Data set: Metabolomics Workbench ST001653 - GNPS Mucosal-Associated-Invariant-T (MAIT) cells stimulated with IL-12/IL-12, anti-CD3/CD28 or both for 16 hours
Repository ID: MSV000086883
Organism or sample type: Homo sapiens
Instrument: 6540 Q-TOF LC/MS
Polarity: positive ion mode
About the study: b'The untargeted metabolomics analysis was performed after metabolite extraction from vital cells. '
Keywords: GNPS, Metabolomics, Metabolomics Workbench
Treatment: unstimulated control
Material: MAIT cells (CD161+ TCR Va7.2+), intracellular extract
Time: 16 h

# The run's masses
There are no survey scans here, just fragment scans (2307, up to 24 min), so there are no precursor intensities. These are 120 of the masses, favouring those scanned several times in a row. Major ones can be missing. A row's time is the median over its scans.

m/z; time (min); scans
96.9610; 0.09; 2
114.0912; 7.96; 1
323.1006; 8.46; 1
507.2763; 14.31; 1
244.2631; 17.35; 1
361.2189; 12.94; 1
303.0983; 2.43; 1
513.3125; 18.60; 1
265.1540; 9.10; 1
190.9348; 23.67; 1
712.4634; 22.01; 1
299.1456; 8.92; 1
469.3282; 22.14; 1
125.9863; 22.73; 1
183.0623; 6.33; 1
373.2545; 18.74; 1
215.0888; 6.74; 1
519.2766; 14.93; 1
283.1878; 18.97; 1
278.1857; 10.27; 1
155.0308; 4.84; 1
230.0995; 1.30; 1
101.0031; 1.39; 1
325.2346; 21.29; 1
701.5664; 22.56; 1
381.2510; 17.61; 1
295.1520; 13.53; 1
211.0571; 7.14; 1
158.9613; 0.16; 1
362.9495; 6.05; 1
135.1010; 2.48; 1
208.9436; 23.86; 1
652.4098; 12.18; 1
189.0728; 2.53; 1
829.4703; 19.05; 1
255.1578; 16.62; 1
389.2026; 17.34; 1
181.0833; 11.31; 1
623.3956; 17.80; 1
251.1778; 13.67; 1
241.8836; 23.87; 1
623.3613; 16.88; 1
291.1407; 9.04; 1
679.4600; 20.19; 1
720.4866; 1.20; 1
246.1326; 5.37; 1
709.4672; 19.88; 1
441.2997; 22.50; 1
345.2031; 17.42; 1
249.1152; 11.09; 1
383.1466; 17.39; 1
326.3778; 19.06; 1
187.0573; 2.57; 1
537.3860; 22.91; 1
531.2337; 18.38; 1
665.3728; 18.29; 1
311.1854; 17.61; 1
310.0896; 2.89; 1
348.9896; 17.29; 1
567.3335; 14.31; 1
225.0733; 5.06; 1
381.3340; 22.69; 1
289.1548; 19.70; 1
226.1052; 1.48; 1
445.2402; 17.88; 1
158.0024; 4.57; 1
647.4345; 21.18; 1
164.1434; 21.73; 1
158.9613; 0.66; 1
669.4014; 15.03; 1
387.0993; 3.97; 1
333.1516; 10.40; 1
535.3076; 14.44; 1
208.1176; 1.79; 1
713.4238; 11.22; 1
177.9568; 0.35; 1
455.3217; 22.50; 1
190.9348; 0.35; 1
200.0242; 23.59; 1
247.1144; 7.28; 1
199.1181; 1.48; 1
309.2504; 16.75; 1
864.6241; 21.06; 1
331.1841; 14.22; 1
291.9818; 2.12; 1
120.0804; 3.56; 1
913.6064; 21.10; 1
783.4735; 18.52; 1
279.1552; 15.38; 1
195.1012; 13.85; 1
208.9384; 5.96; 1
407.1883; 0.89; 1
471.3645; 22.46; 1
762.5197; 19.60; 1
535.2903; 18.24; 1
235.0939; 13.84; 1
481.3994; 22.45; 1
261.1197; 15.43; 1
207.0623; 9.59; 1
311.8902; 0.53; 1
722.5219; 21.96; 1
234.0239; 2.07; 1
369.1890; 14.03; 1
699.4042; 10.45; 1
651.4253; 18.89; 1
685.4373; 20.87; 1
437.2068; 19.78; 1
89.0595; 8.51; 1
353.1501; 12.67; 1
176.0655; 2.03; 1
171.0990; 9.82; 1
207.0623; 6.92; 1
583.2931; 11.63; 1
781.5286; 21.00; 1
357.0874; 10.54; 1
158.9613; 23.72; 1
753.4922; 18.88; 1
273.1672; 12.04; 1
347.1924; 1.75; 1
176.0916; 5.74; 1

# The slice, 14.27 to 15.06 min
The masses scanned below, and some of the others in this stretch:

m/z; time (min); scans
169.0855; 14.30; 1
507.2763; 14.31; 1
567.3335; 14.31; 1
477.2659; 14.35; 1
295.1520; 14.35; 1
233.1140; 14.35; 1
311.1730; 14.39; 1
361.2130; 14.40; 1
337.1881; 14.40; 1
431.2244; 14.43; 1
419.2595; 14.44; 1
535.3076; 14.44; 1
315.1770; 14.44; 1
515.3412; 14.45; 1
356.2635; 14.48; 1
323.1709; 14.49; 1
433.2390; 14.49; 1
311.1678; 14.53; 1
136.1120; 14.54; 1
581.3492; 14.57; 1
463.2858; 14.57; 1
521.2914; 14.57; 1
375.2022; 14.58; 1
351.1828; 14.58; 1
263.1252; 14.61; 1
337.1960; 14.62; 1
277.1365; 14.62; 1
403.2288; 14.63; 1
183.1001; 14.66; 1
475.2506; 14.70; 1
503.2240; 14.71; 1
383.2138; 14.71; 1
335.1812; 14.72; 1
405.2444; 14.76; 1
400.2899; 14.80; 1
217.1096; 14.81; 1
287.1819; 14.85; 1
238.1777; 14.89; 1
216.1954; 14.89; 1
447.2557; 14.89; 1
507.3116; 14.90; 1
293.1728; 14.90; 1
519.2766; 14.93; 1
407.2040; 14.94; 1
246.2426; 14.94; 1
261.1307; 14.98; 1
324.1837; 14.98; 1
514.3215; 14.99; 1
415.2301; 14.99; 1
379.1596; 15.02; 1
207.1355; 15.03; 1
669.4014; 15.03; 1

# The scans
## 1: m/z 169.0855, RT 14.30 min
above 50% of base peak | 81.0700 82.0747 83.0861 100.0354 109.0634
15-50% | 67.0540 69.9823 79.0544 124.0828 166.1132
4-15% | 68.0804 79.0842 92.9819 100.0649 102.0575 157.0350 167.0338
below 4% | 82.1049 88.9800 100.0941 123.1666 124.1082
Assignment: Ion C9H13O3+, likely [M+H]+ of C9H12O3; structure open.

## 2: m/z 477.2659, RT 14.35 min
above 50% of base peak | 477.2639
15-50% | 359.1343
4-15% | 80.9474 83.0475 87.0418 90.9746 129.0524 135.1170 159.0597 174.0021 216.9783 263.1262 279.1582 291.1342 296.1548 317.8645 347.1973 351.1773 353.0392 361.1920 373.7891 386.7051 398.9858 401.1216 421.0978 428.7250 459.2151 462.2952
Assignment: Low-mass fragments fit 135.1170 C10H15+.

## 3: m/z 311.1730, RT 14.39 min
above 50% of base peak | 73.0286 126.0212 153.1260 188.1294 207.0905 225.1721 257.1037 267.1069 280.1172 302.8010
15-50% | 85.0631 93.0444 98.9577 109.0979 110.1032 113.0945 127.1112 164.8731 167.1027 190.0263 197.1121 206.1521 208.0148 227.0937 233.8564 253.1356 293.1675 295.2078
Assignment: Mass differences fit C3H2O3 to 225.1721. Low-mass fragments fit 93.0444 C5H5N2+, 73.0286 C3H5O2+.

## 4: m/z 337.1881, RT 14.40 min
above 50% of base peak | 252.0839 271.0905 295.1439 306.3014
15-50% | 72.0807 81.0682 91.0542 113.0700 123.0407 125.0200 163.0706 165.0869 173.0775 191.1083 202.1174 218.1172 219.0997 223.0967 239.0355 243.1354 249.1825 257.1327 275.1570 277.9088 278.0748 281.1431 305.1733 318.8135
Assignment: Low-mass fragments fit 113.0700 C5H9N2O+, 91.0542 C7H7+, 72.0807 C4H10N+. Often a marker: 91.0542 (benzyl or tropylium); isomers are possible.

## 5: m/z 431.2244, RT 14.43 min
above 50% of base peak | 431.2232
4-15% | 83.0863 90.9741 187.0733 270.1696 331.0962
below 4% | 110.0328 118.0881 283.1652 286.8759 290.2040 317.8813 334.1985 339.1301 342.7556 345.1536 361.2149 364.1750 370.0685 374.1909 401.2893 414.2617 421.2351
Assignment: Mass differences fit C2H8NO4P to 290.2040. Low-mass fragments fit 83.0863 C6H11+.

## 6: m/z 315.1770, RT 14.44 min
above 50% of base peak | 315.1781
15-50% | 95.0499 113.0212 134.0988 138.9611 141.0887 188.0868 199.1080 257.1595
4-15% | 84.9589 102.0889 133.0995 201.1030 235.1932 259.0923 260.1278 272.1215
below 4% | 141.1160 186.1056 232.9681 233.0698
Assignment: Best ion formula, uncertain: C14H28NaO6+.

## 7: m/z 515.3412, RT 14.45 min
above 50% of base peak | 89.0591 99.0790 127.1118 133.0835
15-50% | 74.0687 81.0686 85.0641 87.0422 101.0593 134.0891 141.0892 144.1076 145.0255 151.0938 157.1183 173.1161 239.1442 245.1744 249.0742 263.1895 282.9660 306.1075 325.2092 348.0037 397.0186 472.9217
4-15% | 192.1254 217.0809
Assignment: Low-mass fragments fit 127.1118 C8H15O+, 89.0591 C4H9O2+. Often a marker: 89.0591 (polyethylene glycol unit); isomers are possible.

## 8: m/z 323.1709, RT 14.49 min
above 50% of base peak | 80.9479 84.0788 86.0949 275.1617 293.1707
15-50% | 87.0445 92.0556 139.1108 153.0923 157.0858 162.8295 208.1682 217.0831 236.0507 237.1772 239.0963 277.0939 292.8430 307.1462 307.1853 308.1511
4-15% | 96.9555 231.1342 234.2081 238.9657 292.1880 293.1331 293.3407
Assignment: Low-mass fragments fit 157.0858 C8H13O3+, 87.0445 C4H7O2+.

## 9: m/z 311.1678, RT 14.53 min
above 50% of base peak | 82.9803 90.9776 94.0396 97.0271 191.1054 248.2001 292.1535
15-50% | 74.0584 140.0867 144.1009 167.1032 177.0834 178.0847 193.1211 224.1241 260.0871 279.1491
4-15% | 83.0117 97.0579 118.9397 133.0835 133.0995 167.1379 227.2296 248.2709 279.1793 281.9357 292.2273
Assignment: Low-mass fragments fit 94.0396 C4H4N3+, 83.0117 C4H3O2+.

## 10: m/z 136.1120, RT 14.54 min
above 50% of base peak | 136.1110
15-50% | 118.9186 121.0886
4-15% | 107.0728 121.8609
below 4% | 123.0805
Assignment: The ion is C9H14N+.
Assigned peaks: m/z 136.1110 C9H14N+ precursor; m/z 121.0886 C8H11N+•; m/z 107.0728 C7H9N+•

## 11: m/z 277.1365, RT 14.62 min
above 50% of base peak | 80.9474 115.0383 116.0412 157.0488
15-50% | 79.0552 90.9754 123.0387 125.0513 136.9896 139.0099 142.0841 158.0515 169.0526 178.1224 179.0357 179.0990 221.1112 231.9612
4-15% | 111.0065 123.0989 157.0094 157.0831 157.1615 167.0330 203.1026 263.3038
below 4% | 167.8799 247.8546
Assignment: Not annotated.

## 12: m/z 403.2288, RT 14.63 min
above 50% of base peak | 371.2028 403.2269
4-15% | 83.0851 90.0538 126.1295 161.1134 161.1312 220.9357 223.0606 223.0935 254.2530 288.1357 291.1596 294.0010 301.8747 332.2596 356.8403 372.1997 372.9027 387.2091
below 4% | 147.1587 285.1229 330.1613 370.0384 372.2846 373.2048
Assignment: Mass differences fit CH4O to 371.2028. Low-mass fragments fit 161.1312 C12H17+, 90.0538 C3H8NO2+, 83.0851 C6H11+.

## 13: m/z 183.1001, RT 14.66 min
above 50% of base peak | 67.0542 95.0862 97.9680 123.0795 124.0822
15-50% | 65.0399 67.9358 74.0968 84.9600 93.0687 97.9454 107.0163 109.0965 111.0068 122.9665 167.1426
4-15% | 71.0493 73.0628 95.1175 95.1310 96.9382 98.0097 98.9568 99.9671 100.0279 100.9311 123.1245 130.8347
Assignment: Mass differences fit C2H4O2 to 123.0795. Low-mass fragments fit 111.0068 C5H3O3+, 74.0968 C4H12N+, 71.0493 C4H7O+, 67.0542 C5H7+.

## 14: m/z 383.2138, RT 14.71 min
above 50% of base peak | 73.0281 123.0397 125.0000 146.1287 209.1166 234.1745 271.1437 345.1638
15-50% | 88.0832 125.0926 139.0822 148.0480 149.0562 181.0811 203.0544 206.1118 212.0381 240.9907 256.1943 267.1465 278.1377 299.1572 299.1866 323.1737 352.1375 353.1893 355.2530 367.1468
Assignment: Low-mass fragments fit 146.1287 C6H16N3O+, 73.0281 C3H5O2+.

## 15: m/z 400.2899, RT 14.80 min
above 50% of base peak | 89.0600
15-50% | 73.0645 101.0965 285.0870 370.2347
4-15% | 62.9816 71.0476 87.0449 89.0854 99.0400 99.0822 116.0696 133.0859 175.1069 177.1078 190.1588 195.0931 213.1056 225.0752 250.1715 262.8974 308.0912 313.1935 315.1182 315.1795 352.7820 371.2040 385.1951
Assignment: Ion C18H42NO8+, likely [M+NH4]+ of C18H38O8; structure open. Class: Organooxygen compounds.
Possible structures for C18H38O8 [M+NH4]+ (probability): CCCCOCCOCCOCCOCCOCCOCCOCCO 42%; CCCCC(O)COCCOCCOCCOCCOCCOCCO 4%; CCC(C)OCCOCCOCCOCCOCCOCCOCCO 3%; none of these 51%
Assigned peaks: m/z 190.1588 C13H20N+; m/z 133.0859 C6H13O3+; m/z 101.0965 C6H13O+; m/z 89.0600 C4H9O2+; m/z 87.0449 C4H7O2+; m/z 73.0645 C4H9O+

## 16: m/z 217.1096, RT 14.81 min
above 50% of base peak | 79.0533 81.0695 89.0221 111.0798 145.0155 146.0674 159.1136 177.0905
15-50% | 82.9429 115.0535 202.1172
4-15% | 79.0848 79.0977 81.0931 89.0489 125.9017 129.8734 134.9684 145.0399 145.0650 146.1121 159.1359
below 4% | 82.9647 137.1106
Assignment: Low-mass fragments fit 81.0695 C6H9+, 79.0533 C6H7+.

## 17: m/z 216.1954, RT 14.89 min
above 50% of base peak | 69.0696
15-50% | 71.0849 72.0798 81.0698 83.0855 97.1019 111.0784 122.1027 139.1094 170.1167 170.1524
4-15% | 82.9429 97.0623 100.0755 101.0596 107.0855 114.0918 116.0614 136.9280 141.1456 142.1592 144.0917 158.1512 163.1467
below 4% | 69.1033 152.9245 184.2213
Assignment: The ion is C12H26NO2+.
Assigned peaks: m/z 142.1592 C9H20N+ (C3H6O2 lost); m/z 114.0918 C6H12NO+; m/z 107.0855 C8H11+; m/z 101.0596 C5H9O2+; m/z 100.0755 C5H10NO+; m/z 97.1019 C7H13+; m/z 83.0855 C6H11+; m/z 81.0698 C6H9+; m/z 72.0798 C4H10N+; m/z 71.0849 C5H11+; m/z 69.0696 C5H9+

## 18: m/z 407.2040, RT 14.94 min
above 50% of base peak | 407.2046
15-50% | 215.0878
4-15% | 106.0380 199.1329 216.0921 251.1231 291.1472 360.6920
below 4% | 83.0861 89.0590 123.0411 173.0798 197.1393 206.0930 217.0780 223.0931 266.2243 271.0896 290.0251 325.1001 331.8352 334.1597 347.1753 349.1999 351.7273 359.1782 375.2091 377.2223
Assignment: Low-mass fragments fit 89.0590 C4H9O2+, 83.0861 C6H11+.

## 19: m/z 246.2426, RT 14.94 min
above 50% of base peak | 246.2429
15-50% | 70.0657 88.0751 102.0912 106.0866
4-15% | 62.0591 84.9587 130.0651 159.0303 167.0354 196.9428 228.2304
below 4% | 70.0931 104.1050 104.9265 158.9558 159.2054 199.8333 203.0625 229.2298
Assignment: Ion C14H32NO2+, likely [M+H]+ of C14H31NO2; structure open.
Possible structures (probability): 2-[decyl(2-hydroxyethyl)amino]ethanol, CCCCCCCCCCN(CCO)CCO as [M+H]+ 37%; Myristic acid, CCCCCCCCCCCCCC(=O)O as [M+NH4]+ 29%; none of these 34%
Assigned peaks: m/z 246.2429 C14H32NO2+ precursor; m/z 228.2304 C14H30NO+ (H2O lost); m/z 106.0866 C4H12NO2+; m/z 102.0912 C5H12NO+; m/z 88.0751 C4H10NO+; m/z 70.0657 C4H8N+; m/z 62.0591 C2H8NO+

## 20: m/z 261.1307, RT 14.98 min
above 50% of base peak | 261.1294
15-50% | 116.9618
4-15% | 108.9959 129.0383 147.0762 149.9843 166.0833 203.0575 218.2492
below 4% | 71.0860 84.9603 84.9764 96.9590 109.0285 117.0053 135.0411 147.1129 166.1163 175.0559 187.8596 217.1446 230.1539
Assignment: Low-mass fragments fit 71.0860 C5H11+.

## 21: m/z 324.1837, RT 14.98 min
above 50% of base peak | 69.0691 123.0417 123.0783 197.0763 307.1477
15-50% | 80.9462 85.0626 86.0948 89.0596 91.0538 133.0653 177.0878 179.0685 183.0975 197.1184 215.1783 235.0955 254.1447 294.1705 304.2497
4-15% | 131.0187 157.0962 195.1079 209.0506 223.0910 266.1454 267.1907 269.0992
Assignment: Low-mass fragments fit 91.0538 C7H7+, 89.0596 C4H9O2+, 69.0691 C5H9+. Often a marker: 91.0538 (benzyl or tropylium), 89.0596 (polyethylene glycol unit); isomers are possible.

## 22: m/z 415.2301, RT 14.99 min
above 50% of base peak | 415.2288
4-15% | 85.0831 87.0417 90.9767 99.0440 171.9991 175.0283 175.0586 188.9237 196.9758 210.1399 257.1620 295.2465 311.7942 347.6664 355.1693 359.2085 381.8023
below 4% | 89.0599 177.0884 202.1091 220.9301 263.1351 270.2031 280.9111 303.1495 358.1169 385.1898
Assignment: Low-mass fragments fit 99.0440 C5H7O2+, 89.0599 C4H9O2+. Often a marker: 89.0599 (polyethylene glycol unit); isomers are possible.

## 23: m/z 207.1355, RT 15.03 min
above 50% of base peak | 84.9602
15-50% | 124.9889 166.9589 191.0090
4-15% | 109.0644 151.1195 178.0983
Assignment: Best ion formula, uncertain: C11H20NaO2+. This ion alone may not settle the call. Much of the strong signal is not assigned to this ion.

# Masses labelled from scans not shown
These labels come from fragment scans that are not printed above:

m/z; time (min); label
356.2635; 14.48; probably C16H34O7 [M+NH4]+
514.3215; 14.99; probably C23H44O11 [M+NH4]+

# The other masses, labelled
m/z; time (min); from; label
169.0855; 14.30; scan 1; probably C9H12O3 [M+H]+
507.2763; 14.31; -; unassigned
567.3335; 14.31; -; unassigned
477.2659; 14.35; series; probably a PEG-type polymer or detergent, one of a series with steps of C2H4O
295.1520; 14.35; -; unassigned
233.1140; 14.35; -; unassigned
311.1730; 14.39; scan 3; unassigned
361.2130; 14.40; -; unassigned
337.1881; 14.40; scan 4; unassigned
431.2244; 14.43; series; probably a PEG-type polymer or detergent, one of a series with steps of C2H4O
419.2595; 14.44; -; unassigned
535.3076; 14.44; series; probably a PEG-type polymer or detergent, one of a series with steps of C2H4O
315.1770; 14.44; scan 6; tentatively C14H28NaO6+
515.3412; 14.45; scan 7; unassigned
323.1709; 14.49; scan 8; unassigned
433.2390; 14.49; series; probably a PEG-type polymer or detergent, one of a series with steps of C2H4O
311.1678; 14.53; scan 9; unassigned
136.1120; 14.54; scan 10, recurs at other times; C9H14N+ (perhaps background, or a peak's tail)
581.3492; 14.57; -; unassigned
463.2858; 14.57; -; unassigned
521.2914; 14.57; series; probably a PEG-type polymer or detergent, one of a series with steps of C2H4O
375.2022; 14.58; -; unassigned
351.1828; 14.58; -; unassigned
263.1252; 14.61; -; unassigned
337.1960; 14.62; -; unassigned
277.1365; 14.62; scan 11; unassigned
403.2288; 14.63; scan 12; unassigned
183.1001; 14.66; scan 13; unassigned
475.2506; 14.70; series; probably a PEG-type polymer or detergent, one of a series with steps of C2H4O
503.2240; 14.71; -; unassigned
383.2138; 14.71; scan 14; unassigned
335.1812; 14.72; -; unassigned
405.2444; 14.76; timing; probably [M+Na]+ of the molecule that gives 400.2899 (C18H38O8)
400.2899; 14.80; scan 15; probably C18H38O8 [M+NH4]+
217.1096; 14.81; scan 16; unassigned
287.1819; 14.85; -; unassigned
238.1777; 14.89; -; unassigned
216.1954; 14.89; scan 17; C12H26NO2+
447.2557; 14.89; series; probably a PEG-type polymer or detergent, one of a series with steps of C2H4O
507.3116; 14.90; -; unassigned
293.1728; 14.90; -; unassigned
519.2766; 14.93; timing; probably [M+Na]+ of the molecule that gives 514.3215 (C23H44O11)
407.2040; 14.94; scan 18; unassigned
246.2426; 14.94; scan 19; probably C14H31NO2 [M+H]+
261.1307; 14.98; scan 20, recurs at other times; unassigned (perhaps background, or a peak's tail)
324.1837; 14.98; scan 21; unassigned
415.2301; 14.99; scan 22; unassigned
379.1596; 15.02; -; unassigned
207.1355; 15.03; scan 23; tentatively C11H20NaO2+ (the spectrum may be mixed)
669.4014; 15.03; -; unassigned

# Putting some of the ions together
- At 14.80 min, 2 masses probably come from one molecule, C18H38O8: 400.2899 [M+NH4]+ and 405.2444 [M+Na]+.
- At 14.99 min, 2 masses probably come from one molecule, C23H44O11: 514.3215 [M+NH4]+ and 519.2766 [M+Na]+.